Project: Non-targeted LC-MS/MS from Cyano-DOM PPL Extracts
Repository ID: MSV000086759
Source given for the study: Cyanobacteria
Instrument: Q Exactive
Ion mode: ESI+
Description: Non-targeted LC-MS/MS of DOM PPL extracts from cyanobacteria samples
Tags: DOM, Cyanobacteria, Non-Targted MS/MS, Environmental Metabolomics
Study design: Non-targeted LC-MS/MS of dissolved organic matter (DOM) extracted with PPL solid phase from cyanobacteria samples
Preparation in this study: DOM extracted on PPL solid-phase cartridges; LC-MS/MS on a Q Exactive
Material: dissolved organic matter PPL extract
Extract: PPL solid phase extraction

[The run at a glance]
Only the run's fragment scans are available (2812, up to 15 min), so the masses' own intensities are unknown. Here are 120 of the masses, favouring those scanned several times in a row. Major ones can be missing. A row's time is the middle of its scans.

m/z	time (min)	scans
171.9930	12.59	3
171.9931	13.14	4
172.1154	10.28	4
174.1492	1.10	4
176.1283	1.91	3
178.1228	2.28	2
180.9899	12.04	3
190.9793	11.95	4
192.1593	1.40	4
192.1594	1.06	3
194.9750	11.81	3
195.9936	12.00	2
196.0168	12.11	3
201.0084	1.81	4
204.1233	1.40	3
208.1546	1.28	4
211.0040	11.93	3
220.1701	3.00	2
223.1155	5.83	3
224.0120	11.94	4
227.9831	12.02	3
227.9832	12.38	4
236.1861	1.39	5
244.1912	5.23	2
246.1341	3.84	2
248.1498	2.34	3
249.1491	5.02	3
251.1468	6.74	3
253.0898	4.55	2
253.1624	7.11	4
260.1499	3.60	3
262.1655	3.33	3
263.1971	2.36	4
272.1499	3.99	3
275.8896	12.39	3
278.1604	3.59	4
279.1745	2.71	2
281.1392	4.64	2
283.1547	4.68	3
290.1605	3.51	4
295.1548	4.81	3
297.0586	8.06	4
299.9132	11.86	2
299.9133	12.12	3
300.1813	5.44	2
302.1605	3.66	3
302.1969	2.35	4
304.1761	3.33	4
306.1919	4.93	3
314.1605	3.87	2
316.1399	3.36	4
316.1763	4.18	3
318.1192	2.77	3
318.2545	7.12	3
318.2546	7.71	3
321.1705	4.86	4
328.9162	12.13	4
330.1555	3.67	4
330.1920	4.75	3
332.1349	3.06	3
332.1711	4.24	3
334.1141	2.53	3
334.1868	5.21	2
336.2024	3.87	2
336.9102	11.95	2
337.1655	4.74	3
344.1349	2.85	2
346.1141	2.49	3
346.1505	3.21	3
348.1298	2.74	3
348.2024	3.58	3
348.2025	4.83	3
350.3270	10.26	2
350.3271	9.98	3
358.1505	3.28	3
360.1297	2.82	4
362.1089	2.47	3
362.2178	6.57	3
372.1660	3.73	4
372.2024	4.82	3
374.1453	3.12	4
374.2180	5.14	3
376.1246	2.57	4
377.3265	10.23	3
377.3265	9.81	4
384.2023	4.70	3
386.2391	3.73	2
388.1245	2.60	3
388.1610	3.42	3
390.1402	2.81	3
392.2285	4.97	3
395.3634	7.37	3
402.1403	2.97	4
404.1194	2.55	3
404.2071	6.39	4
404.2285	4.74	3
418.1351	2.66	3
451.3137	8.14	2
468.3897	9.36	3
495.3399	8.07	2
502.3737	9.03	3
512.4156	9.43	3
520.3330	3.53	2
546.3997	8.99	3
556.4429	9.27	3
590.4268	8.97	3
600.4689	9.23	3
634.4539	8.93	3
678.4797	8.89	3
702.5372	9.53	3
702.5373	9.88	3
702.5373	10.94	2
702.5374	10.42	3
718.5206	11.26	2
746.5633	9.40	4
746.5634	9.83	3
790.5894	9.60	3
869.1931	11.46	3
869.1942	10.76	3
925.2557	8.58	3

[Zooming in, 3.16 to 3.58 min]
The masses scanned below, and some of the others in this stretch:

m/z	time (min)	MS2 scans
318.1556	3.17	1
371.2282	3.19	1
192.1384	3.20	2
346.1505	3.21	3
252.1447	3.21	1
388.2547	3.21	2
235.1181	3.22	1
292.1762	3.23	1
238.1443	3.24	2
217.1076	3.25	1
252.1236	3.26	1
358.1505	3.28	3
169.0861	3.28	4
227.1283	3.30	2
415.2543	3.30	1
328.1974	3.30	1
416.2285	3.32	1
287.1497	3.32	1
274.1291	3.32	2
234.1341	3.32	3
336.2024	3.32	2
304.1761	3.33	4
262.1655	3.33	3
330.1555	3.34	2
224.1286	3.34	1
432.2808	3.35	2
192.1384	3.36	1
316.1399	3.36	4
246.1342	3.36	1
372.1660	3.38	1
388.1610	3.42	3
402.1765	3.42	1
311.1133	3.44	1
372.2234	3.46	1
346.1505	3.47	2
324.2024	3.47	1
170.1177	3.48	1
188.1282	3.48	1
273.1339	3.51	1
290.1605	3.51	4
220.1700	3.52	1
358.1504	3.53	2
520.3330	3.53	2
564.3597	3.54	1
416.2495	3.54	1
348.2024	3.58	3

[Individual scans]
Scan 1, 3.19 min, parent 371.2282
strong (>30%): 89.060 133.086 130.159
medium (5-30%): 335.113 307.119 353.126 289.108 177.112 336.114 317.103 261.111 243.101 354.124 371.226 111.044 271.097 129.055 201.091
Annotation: Likely Octaethylene glycol, OCCOCCOCCOCCOCCOCCOCCOCCO or a close isomer (C16H34O9, [M+H]+).
Peaks:
  m/z 89.060 C4H9O2+
  m/z 111.044 C6H7O2+
  m/z 129.055 C6H9O3+
  m/z 133.086 C6H13O3+
  m/z 177.112 C8H17O4+
  m/z 201.091 C13H13O2+
  m/z 371.226 C16H35O9+ precursor
Possible structures for C16H34O9 [M+H]+ (probability):
  Octaethylene glycol, OCCOCCOCCOCCOCCOCCOCCOCCO: 0.35
  something else: 0.65

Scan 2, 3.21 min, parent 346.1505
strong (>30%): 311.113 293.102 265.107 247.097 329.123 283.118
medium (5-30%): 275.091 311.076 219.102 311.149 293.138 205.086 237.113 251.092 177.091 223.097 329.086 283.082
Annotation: C15H24NO8+; most likely C15H20O8 as [M+NH4]+. No structure assigned.
Peaks:
  m/z 177.091 C11H13O2+
  m/z 205.086 C12H13O3+
  m/z 219.102 C13H15O3+
  m/z 223.097 C12H15O4+
  m/z 237.113 C13H17O4+
  m/z 247.097 C14H15O4+
  m/z 251.092 C13H15O5+
  m/z 265.107 C14H17O5+
  m/z 275.091 C15H15O5+
  m/z 283.082 C13H15O7+
  m/z 283.118 C14H19O6+ (CH5NO2 lost)
  m/z 293.102 C15H17O6+ (2 H2O + NH3 lost)
  m/z 311.113 C15H19O7+ (H2O + NH3 lost)
  m/z 329.123 C15H21O8+ (NH3 lost)

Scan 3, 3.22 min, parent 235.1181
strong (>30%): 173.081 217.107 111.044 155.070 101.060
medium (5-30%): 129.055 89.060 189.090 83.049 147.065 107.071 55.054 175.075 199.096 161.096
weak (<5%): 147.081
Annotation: C10H19O6+; most likely C10H18O6 as [M+H]+. No structure assigned.
Peaks:
  m/z 55.054 C4H7+
  m/z 83.049 C5H7O+
  m/z 89.060 C4H9O2+
  m/z 101.060 C5H9O2+
  m/z 107.071 C4H11O3+
  m/z 111.044 C6H7O2+
  m/z 129.055 C6H9O3+
  m/z 147.065 C6H11O4+ (C4H8O2 lost)
  m/z 155.070 C8H11O3+
  m/z 173.081 C8H13O4+ (C2H6O2 lost)
  m/z 199.096 C10H15O4+ (2 H2O lost)
  m/z 217.107 C10H17O5+ (H2O lost)
Possible structures for C10H18O6 [M+H]+ (probability):
  6-[2-(2-hydroxyethoxy)ethoxy]-6-oxohexanoic acid, O=C(O)CCCCC(=O)OCCOCCO: 0.10
  bis(2-hydroxyethyl) hexanedioate, O=C(CCCCC(=O)OCCO)OCCO: 0.07
  something else: 0.83

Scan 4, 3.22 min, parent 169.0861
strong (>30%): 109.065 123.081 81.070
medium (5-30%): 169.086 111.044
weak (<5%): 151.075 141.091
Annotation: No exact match. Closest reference: Vanylglycol, COc1cc(C(O)CO)ccc1O ([M+H-H2O]+ 167.0703), shifted by +2.0157 (+H2). (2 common, 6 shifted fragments) That gives C9H13O3+. The link is tentative.
Peaks:
  m/z 81.070 C6H9+ (C3H4O3 lost)
  m/z 109.065 C7H9O+ (C2H4O2 lost)
  m/z 111.044 C6H7O2+ (C3H6O lost)
  m/z 123.081 C8H11O+ (CH2O2 lost)
  m/z 151.075 C9H11O2+ (H2O lost)
  m/z 169.086 C9H13O3+ precursor

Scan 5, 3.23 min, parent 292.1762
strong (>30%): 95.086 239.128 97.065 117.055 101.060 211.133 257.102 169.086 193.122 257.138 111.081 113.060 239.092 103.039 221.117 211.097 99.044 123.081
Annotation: Ion formula probably C13H26NO6+.
Peaks:
  m/z 95.086 C7H11+
  m/z 97.065 C6H9O+
  m/z 99.044 C5H7O2+
  m/z 101.060 C5H9O2+
  m/z 103.039 C4H7O3+
  m/z 111.081 C7H11O+
  m/z 113.060 C6H9O2+
  m/z 117.055 C5H9O3+
  m/z 123.081 C8H11O+
  m/z 193.122 C12H17O2+
  m/z 211.097 C11H15O4+
  m/z 211.133 C12H19O3+
  m/z 221.117 C13H17O3+
  m/z 239.128 C13H19O4+ (2 H2O + NH3 lost)
  m/z 257.138 C13H21O5+ (H2O + NH3 lost)

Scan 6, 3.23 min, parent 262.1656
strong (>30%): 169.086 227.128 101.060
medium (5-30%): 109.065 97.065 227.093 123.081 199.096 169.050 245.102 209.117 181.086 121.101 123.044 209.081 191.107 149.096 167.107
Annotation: C12H24NO5+; most likely C12H20O5 as [M+NH4]+. No structure assigned.
Peaks:
  m/z 97.065 C6H9O+
  m/z 101.060 C5H9O2+
  m/z 109.065 C7H9O+
  m/z 121.101 C9H13+
  m/z 123.044 C7H7O2+
  m/z 123.081 C8H11O+
  m/z 149.096 C10H13O+
  m/z 167.107 C10H15O2+
  m/z 169.086 C9H13O3+
  m/z 181.086 C10H13O3+
  m/z 191.107 C12H15O2+
  m/z 199.096 C10H15O4+
  m/z 209.117 C12H17O3+ (2 H2O + NH3 lost)
  m/z 227.128 C12H19O4+ (H2O + NH3 lost)

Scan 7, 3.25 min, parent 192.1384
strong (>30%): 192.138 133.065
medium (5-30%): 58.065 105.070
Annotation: The ion is C12H18NO+.
Peaks:
  m/z 58.065 C3H8N+
  m/z 105.070 C8H9+ (C4H9NO lost)
  m/z 133.065 C9H9O+ (C3H9N lost)
  m/z 192.138 C12H18NO+ precursor

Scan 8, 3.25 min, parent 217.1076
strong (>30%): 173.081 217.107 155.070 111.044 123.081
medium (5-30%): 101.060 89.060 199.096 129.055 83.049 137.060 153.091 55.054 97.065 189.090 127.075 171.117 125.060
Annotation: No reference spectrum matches. Candidate ion formulas, none certain: C10H17O5+, score 0.83. Assuming C10H17O5+: fragments: 199.096 C10H15O4+, 173.081 C8H13O4+, 155.070 C8H11O3+, 153.091 C9H13O2+, 137.060 C8H9O2+, 129.055 C6H9O3+, 127.075 C7H11O2+, 125.060 C7H9O2+, 123.081 C8H11O+, 111.044 C6H7O2+, 101.060 C5H9O2+, 97.065 C6H9O+, 89.060 C4H9O2+, 83.049 C5H7O+, 55.054 C4H7+. Losses from the precursor: H2O to 199.096.

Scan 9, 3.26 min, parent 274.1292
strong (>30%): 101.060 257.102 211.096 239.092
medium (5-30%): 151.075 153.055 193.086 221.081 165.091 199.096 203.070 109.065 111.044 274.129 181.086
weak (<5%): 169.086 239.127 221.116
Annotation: C12H20NO6+; most likely C12H16O6 as [M+NH4]+. No structure assigned.
Peaks:
  m/z 101.060 C5H9O2+
  m/z 109.065 C7H9O+
  m/z 111.044 C6H7O2+
  m/z 151.075 C9H11O2+
  m/z 153.055 C8H9O3+
  m/z 165.091 C10H13O2+
  m/z 169.086 C9H13O3+
  m/z 181.086 C10H13O3+ (C2H7NO3 lost)
  m/z 193.086 C11H13O3+
  m/z 199.096 C10H15O4+ (C2H5NO2 lost)
  m/z 203.070 C12H11O3+
  m/z 211.096 C11H15O4+ (CH5NO2 lost)
  m/z 221.081 C12H13O4+ (2 H2O + NH3 lost)
  m/z 239.092 C12H15O5+ (H2O + NH3 lost)
  m/z 257.102 C12H17O6+ (NH3 lost)
  m/z 274.129 C12H20NO6+ precursor

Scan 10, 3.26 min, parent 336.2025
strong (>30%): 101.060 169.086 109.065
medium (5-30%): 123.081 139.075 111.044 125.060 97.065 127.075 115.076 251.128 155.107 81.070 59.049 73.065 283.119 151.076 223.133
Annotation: C15H30NO7+; most likely C15H26O7 as [M+NH4]+. No structure assigned.
Peaks:
  m/z 59.049 C3H7O+
  m/z 73.065 C4H9O+
  m/z 81.070 C6H9+
  m/z 97.065 C6H9O+
  m/z 101.060 C5H9O2+
  m/z 109.065 C7H9O+
  m/z 111.044 C6H7O2+
  m/z 115.076 C6H11O2+
  m/z 123.081 C8H11O+
  m/z 125.060 C7H9O2+
  m/z 127.075 C7H11O2+
  m/z 139.075 C8H11O2+
  m/z 151.076 C9H11O2+
  m/z 155.107 C9H15O2+
  m/z 169.086 C9H13O3+
  m/z 223.133 C13H19O3+
  m/z 251.128 C14H19O4+

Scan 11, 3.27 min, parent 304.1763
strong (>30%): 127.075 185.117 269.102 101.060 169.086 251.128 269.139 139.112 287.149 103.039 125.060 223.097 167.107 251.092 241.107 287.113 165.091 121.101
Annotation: C14H26NO6+; most likely C14H22O6 as [M+NH4]+. No structure assigned.
Peaks:
  m/z 101.060 C5H9O2+
  m/z 103.039 C4H7O3+
  m/z 121.101 C9H13+
  m/z 125.060 C7H9O2+
  m/z 127.075 C7H11O2+
  m/z 139.112 C9H15O+
  m/z 165.091 C10H13O2+
  m/z 167.107 C10H15O2+
  m/z 169.086 C9H13O3+
  m/z 185.117 C10H17O3+
  m/z 223.097 C12H15O4+
  m/z 241.107 C12H17O5+
  m/z 251.128 C14H19O4+ (2 H2O + NH3 lost)
  m/z 269.139 C14H21O5+ (H2O + NH3 lost)
  m/z 287.149 C14H23O6+ (NH3 lost)

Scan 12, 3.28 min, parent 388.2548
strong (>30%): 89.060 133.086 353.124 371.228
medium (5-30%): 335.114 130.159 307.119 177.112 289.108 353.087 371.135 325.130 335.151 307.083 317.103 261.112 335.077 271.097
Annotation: Comes out with scan 1, and together they fit one molecule, C16H34O9, as [M+H]+ there and [M+NH4]+ here. That would make the ion C16H38NO9+.
Peaks:
  m/z 89.060 C4H9O2+
  m/z 133.086 C6H13O3+
  m/z 177.112 C8H17O4+
  m/z 371.228 C16H35O9+ (NH3 lost)

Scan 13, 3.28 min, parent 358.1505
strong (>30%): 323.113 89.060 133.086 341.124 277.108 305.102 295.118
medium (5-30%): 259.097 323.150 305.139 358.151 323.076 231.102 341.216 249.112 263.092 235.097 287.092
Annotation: C16H24NO8+; most likely C16H20O8 as [M+NH4]+. No structure assigned.
Peaks:
  m/z 89.060 C4H9O2+
  m/z 133.086 C6H13O3+
  m/z 231.102 C14H15O3+
  m/z 235.097 C13H15O4+
  m/z 249.112 C14H17O4+
  m/z 259.097 C15H15O4+
  m/z 263.092 C14H15O5+
  m/z 277.108 C15H17O5+
  m/z 287.092 C16H15O5+
  m/z 295.118 C15H19O6+ (CH5NO2 lost)
  m/z 305.102 C16H17O6+ (2 H2O + NH3 lost)
  m/z 323.113 C16H19O7+ (H2O + NH3 lost)
  m/z 341.124 C16H21O8+ (NH3 lost)
  m/z 358.151 C16H24NO8+ precursor

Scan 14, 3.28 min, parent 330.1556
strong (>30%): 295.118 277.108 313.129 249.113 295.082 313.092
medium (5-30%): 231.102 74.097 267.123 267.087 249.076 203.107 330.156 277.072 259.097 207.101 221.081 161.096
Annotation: The ion is C15H24NO7+.
Peaks:
  m/z 161.096 C11H13O+
  m/z 203.107 C13H15O2+
  m/z 207.101 C12H15O3+
  m/z 221.081 C12H13O4+
  m/z 231.102 C14H15O3+
  m/z 249.076 C13H13O5+
  m/z 249.113 C14H17O4+
  m/z 259.097 C15H15O4+
  m/z 267.087 C13H15O6+
  m/z 267.123 C14H19O5+ (CH5NO2 lost)
  m/z 277.108 C15H17O5+ (2 H2O + NH3 lost)
  m/z 295.118 C15H19O6+ (H2O + NH3 lost)
  m/z 313.129 C15H21O7+ (NH3 lost)
  m/z 330.156 C15H24NO7+ precursor

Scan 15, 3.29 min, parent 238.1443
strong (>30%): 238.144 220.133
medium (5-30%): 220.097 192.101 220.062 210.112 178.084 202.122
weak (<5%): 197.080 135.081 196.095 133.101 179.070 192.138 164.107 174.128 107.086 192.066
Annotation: C13H20NO3+; most likely C13H19NO3 as [M+H]+. No structure assigned.

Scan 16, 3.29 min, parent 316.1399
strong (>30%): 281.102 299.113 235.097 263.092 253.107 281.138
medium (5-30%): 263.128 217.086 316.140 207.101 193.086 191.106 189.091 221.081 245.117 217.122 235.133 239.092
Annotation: C14H22NO7+; most likely C14H18O7 as [M+NH4]+. No structure assigned.
Peaks:
  m/z 189.091 C12H13O2+
  m/z 191.106 C12H15O2+
  m/z 193.086 C11H13O3+
  m/z 207.101 C12H15O3+
  m/z 217.086 C13H13O3+
  m/z 221.081 C12H13O4+
  m/z 235.097 C13H15O4+
  m/z 239.092 C12H15O5+ (C2H7NO2 lost)
  m/z 253.107 C13H17O5+ (CH5NO2 lost)
  m/z 263.092 C14H15O5+ (2 H2O + NH3 lost)
  m/z 281.102 C14H17O6+ (H2O + NH3 lost)
  m/z 299.113 C14H19O7+ (NH3 lost)
  m/z 316.140 C14H22NO7+ precursor

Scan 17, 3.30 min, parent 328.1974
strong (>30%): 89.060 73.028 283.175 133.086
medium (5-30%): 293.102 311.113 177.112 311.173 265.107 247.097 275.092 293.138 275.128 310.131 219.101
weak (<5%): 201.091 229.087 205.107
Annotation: [M+NH4]+ of C13H26O8; best candidate, uncertain: O=COCCOCCOCCOCCOCCOCCO.
Peaks:
  m/z 73.028 C3H5O2+
  m/z 89.060 C4H9O2+
  m/z 133.086 C6H13O3+
  m/z 177.112 C8H17O4+
  m/z 283.175 C12H27O7+ (CH3NO lost)
  m/z 311.173 C13H27O8+ (NH3 lost)
Possible structures for C13H26O8 [M+NH4]+ (probability):
  O=COCCOCCOCCOCCOCCOCCO: 0.68
  something else: 0.32

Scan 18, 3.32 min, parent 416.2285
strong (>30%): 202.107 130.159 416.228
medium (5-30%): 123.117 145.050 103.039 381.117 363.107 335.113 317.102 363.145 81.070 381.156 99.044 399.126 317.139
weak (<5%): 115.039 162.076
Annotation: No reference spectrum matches. Candidate ion formulas, none certain: C20H34NO8+, score 0.29. Low-mass fragments fit 130.159 C8H20N+, 123.117 C9H15+, 103.039 C4H7O3+, 81.070 C6H9+.

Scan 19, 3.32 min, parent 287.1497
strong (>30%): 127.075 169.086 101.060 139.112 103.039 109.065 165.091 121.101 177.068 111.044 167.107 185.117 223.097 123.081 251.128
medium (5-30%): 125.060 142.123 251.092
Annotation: Elutes with scan 11, and together they fit one molecule, C14H22O6, as [M+NH4]+ there and [M+H]+ here. So this ion is probably C14H23O6+.
Peaks:
  m/z 101.060 C5H9O2+
  m/z 103.039 C4H7O3+
  m/z 109.065 C7H9O+
  m/z 111.044 C6H7O2+
  m/z 121.101 C9H13+
  m/z 123.081 C8H11O+
  m/z 125.060 C7H9O2+
  m/z 127.075 C7H11O2+
  m/z 139.112 C9H15O+
  m/z 165.091 C10H13O2+
  m/z 167.107 C10H15O2+
  m/z 169.086 C9H13O3+
  m/z 185.117 C10H17O3+
  m/z 223.097 C12H15O4+
  m/z 251.128 C14H19O4+ (2 H2O lost)

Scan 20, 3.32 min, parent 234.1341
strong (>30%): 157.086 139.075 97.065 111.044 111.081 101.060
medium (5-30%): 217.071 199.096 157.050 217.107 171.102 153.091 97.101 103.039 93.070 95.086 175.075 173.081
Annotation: The ion is C10H20NO5+.
Peaks:
  m/z 93.070 C7H9+
  m/z 95.086 C7H11+
  m/z 97.065 C6H9O+
  m/z 97.101 C7H13+
  m/z 101.060 C5H9O2+
  m/z 103.039 C4H7O3+
  m/z 111.044 C6H7O2+
  m/z 111.081 C7H11O+
  m/z 139.075 C8H11O2+
  m/z 153.091 C9H13O2+
  m/z 157.050 C7H9O4+
  m/z 157.086 C8H13O3+ (C2H7NO2 lost)
  m/z 171.102 C9H15O3+ (CH5NO2 lost)
  m/z 173.081 C8H13O4+ (C2H7NO lost)
  m/z 199.096 C10H15O4+ (H2O + NH3 lost)
  m/z 217.107 C10H17O5+ (NH3 lost)

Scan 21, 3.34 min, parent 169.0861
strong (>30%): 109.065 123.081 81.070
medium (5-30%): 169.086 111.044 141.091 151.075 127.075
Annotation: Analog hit: 3-hydroxy-4,6-nonadienoic acid | CCC=CC=CC(O)CC(=O)O | [M+H-H2O]+ | delta +15.9949 | +O. 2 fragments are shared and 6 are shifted. Ion formula C9H13O3+. The link is tentative.
Peaks:
  m/z 81.070 C6H9+ (C3H4O3 lost)
  m/z 109.065 C7H9O+ (C2H4O2 lost)
  m/z 111.044 C6H7O2+ (C3H6O lost)
  m/z 123.081 C8H11O+ (CH2O2 lost)
  m/z 127.075 C7H11O2+ (C2H2O lost)
  m/z 151.075 C9H11O2+ (H2O lost)
  m/z 169.086 C9H13O3+ precursor

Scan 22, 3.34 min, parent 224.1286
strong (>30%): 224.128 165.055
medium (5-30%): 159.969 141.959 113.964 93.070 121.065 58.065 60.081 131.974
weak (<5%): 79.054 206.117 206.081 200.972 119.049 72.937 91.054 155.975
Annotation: The ion is C12H18NO3+.
Peaks:
  m/z 58.065 C3H8N+
  m/z 60.081 C3H10N+
  m/z 79.054 C6H7+
  m/z 91.054 C7H7+
  m/z 93.070 C7H9+
  m/z 119.049 C8H7O+
  m/z 121.065 C8H9O+
  m/z 165.055 C9H9O3+ (C3H9N lost)
  m/z 206.117 C12H16NO2+ (H2O lost)
  m/z 224.128 C12H18NO3+ precursor

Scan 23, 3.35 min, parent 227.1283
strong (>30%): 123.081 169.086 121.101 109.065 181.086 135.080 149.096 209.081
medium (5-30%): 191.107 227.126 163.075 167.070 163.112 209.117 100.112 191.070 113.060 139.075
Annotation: Comes out with scan 6, and the two masses fit one molecule, C12H20O5, as [M+NH4]+ there and [M+H-H2O]+ here. So this ion is probably C12H19O4+.
Peaks:
  m/z 109.065 C7H9O+
  m/z 113.060 C6H9O2+
  m/z 121.101 C9H13+
  m/z 123.081 C8H11O+
  m/z 135.080 C9H11O+ (C3H8O3 lost)
  m/z 139.075 C8H11O2+ (C4H8O2 lost)
  m/z 149.096 C10H13O+ (C2H6O3 lost)
  m/z 163.075 C10H11O2+
  m/z 163.112 C11H15O+ (CH2O2 + H2O lost)
  m/z 167.070 C9H11O3+ (C3H8O lost)
  m/z 169.086 C9H13O3+ (C3H6O lost)
  m/z 181.086 C10H13O3+ (C2H6O lost)
  m/z 191.107 C12H15O2+ (2 H2O lost)
  m/z 209.117 C12H17O3+ (H2O lost)
  m/z 227.126 C12H19O4+ precursor

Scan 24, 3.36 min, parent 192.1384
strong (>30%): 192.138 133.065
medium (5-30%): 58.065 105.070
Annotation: The ion is C12H18NO+.
Peaks:
  m/z 58.065 C3H8N+
  m/z 105.070 C8H9+ (C4H9NO lost)
  m/z 133.065 C9H9O+ (C3H9N lost)
  m/z 192.138 C12H18NO+ precursor

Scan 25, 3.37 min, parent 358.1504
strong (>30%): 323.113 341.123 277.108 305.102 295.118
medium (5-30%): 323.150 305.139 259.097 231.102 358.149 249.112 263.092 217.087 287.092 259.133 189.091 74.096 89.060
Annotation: C16H24NO8+; most likely C16H20O8 as [M+NH4]+. No structure assigned.
Peaks:
  m/z 89.060 C4H9O2+
  m/z 189.091 C12H13O2+
  m/z 217.087 C13H13O3+
  m/z 231.102 C14H15O3+
  m/z 249.112 C14H17O4+
  m/z 259.097 C15H15O4+
  m/z 263.092 C14H15O5+
  m/z 277.108 C15H17O5+
  m/z 287.092 C16H15O5+
  m/z 295.118 C15H19O6+ (CH5NO2 lost)
  m/z 305.102 C16H17O6+ (2 H2O + NH3 lost)
  m/z 323.113 C16H19O7+ (H2O + NH3 lost)
  m/z 341.123 C16H21O8+ (NH3 lost)
  m/z 358.149 C16H24NO8+ precursor

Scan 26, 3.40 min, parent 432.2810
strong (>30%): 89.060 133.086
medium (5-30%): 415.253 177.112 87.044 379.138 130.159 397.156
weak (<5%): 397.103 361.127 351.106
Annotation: Likely Nonaethylene glycol, OCCOCCOCCOCCOCCOCCOCCOCCOCCO (C18H38O10, [M+NH4]+). Class: Organooxygen compounds.
Peaks:
  m/z 87.044 C4H7O2+
  m/z 89.060 C4H9O2+
  m/z 133.086 C6H13O3+
  m/z 177.112 C8H17O4+
  m/z 415.253 C18H39O10+ (NH3 lost)
Possible structures for C18H38O10 [M+NH4]+ (probability):
  Nonaethylene glycol, OCCOCCOCCOCCOCCOCCOCCOCCOCCO: 0.85
  something else: 0.15

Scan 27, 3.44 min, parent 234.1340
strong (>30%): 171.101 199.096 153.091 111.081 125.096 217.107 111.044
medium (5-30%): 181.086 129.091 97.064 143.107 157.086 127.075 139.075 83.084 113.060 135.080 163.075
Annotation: The ion is C10H20NO5+.
Peaks:
  m/z 97.064 C6H9O+
  m/z 111.044 C6H7O2+
  m/z 111.081 C7H11O+
  m/z 113.060 C6H9O2+
  m/z 125.096 C8H13O+
  m/z 127.075 C7H11O2+
  m/z 129.091 C7H13O2+
  m/z 135.080 C9H11O+
  m/z 139.075 C8H11O2+
  m/z 143.107 C8H15O2+ (C2H5NO3 lost)
  m/z 153.091 C9H13O2+
  m/z 157.086 C8H13O3+ (C2H7NO2 lost)
  m/z 163.075 C10H11O2+
  m/z 171.101 C9H15O3+ (CH5NO2 lost)
  m/z 181.086 C10H13O3+ (2 H2O + NH3 lost)
  m/z 199.096 C10H15O4+ (H2O + NH3 lost)
  m/z 217.107 C10H17O5+ (NH3 lost)

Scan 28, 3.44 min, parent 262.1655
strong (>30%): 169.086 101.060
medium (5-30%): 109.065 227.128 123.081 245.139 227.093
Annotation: C12H24NO5+; most likely C12H20O5 as [M+NH4]+. No structure assigned.
Peaks:
  m/z 101.060 C5H9O2+
  m/z 109.065 C7H9O+
  m/z 123.081 C8H11O+
  m/z 169.086 C9H13O3+
  m/z 227.128 C12H19O4+ (H2O + NH3 lost)
  m/z 245.139 C12H21O5+ (NH3 lost)

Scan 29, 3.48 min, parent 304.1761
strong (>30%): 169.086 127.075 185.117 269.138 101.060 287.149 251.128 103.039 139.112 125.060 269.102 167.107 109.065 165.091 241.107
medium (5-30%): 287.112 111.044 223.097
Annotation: C14H26NO6+; most likely C14H22O6 as [M+NH4]+. No structure assigned.
Peaks:
  m/z 101.060 C5H9O2+
  m/z 103.039 C4H7O3+
  m/z 109.065 C7H9O+
  m/z 111.044 C6H7O2+
  m/z 125.060 C7H9O2+
  m/z 127.075 C7H11O2+
  m/z 139.112 C9H15O+
  m/z 165.091 C10H13O2+
  m/z 167.107 C10H15O2+
  m/z 169.086 C9H13O3+
  m/z 185.117 C10H17O3+
  m/z 223.097 C12H15O4+
  m/z 241.107 C12H17O5+
  m/z 251.128 C14H19O4+ (2 H2O + NH3 lost)
  m/z 269.138 C14H21O5+ (H2O + NH3 lost)
  m/z 287.149 C14H23O6+ (NH3 lost)

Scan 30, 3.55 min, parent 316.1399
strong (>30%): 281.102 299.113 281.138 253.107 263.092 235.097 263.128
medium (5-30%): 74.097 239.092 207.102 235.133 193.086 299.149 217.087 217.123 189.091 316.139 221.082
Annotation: The ion is C14H22NO7+.
Peaks:
  m/z 189.091 C12H13O2+
  m/z 193.086 C11H13O3+
  m/z 207.102 C12H15O3+
  m/z 217.087 C13H13O3+
  m/z 221.082 C12H13O4+
  m/z 235.097 C13H15O4+
  m/z 239.092 C12H15O5+ (C2H7NO2 lost)
  m/z 253.107 C13H17O5+ (CH5NO2 lost)
  m/z 263.092 C14H15O5+ (2 H2O + NH3 lost)
  m/z 281.102 C14H17O6+ (H2O + NH3 lost)
  m/z 299.113 C14H19O7+ (NH3 lost)
  m/z 316.139 C14H22NO7+ precursor

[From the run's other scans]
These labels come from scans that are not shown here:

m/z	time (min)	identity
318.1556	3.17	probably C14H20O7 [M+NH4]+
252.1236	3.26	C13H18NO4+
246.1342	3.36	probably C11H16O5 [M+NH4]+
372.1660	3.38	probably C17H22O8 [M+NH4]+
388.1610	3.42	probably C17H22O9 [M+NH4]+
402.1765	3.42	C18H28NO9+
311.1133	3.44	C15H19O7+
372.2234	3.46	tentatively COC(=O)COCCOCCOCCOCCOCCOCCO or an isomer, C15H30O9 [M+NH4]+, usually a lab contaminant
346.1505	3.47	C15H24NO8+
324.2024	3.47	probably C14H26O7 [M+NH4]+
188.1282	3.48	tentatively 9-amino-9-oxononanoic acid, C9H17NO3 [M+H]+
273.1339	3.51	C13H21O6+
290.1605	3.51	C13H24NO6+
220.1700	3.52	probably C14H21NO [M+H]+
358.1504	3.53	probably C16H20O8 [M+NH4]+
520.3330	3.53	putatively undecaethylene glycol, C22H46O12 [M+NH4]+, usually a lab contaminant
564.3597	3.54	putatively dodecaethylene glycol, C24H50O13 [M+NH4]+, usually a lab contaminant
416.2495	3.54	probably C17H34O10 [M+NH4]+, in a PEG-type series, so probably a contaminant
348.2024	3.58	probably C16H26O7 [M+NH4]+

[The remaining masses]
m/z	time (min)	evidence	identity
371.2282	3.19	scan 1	likely Octaethylene glycol or an isomer, C16H34O9 [M+H]+, usually a lab contaminant
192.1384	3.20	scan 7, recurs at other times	C12H18NO+ (perhaps background, or a peak's tail)
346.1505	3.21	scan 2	probably C15H20O8 [M+NH4]+
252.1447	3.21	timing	probably [M+NH4]+ of the molecule that gives 235.1181 (C10H18O6)
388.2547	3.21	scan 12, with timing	probably [M+NH4]+ of the molecule that gives 371.2282 (likely Octaethylene glycol or an isomer), usually a lab contaminant
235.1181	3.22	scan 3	probably C10H18O6 [M+H]+
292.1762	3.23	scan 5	tentatively C13H26NO6+
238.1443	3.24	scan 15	probably C13H19NO3 [M+H]+
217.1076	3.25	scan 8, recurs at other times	unlabelled (perhaps background, or a peak's tail)
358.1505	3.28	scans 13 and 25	probably C16H20O8 [M+NH4]+
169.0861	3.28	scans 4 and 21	C9H13O3+
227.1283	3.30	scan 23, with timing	probably [M+H-H2O]+ of the molecule that gives 262.1655 (C12H20O5)
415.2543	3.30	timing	probably [M+H]+ of the molecule that gives 432.2808 (likely Nonaethylene glycol), usually a lab contaminant
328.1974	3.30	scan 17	tentatively O=COCCOCCOCCOCCOCCOCCO, C13H26O8 [M+NH4]+, usually a lab contaminant
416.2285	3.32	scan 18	unlabelled
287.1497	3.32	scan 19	probably C14H22O6 [M+H]+
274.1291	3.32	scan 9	probably C12H16O6 [M+NH4]+
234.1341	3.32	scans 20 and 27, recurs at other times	C10H20NO5+ (perhaps background, or a peak's tail)
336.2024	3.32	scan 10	probably C15H26O7 [M+NH4]+
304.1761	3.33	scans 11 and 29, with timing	probably [M+NH4]+ of the molecule that gives 287.1497 (C14H22O6)
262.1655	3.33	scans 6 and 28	probably C12H20O5 [M+NH4]+
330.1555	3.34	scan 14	C15H24NO7+
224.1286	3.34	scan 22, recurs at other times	C12H18NO3+ (perhaps background, or a peak's tail)
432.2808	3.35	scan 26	likely Nonaethylene glycol, C18H38O10 [M+NH4]+, usually a lab contaminant
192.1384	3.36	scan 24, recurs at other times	C12H18NO+ (perhaps background, or a peak's tail)
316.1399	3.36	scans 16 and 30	probably C14H18O7 [M+NH4]+
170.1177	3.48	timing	probably [M+H-H2O]+ of the molecule that gives 188.1282 (tentatively 9-amino-9-oxononanoic acid)

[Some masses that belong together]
- At 3.19 min, 2 masses probably come from one molecule, likely Octaethylene glycol or an isomer (C16H34O9), usually a lab contaminant: 371.2282 [M+H]+ and 388.2547 [M+NH4]+.
- At 3.22 min, 2 masses probably come from one molecule, C10H18O6: 235.1181 [M+H]+ and 252.1447 [M+NH4]+.
- At 3.32 min, 2 masses probably come from one molecule, C14H22O6: 287.1497 [M+H]+ and 304.1761 [M+NH4]+.
- At 3.33 min, 2 masses probably come from one molecule, C12H20O5: 262.1655 [M+NH4]+ and 227.1283 [M+H-H2O]+.
- At 3.35 min, 2 masses probably come from one molecule, likely Nonaethylene glycol (C18H38O10), usually a lab contaminant: 432.2808 [M+NH4]+ and 415.2543 [M+H]+.
- At 3.48 min, 2 masses probably come from one molecule, tentatively 9-amino-9-oxononanoic acid (C9H17NO3): 188.1282 [M+H]+ and 170.1177 [M+H-H2O]+.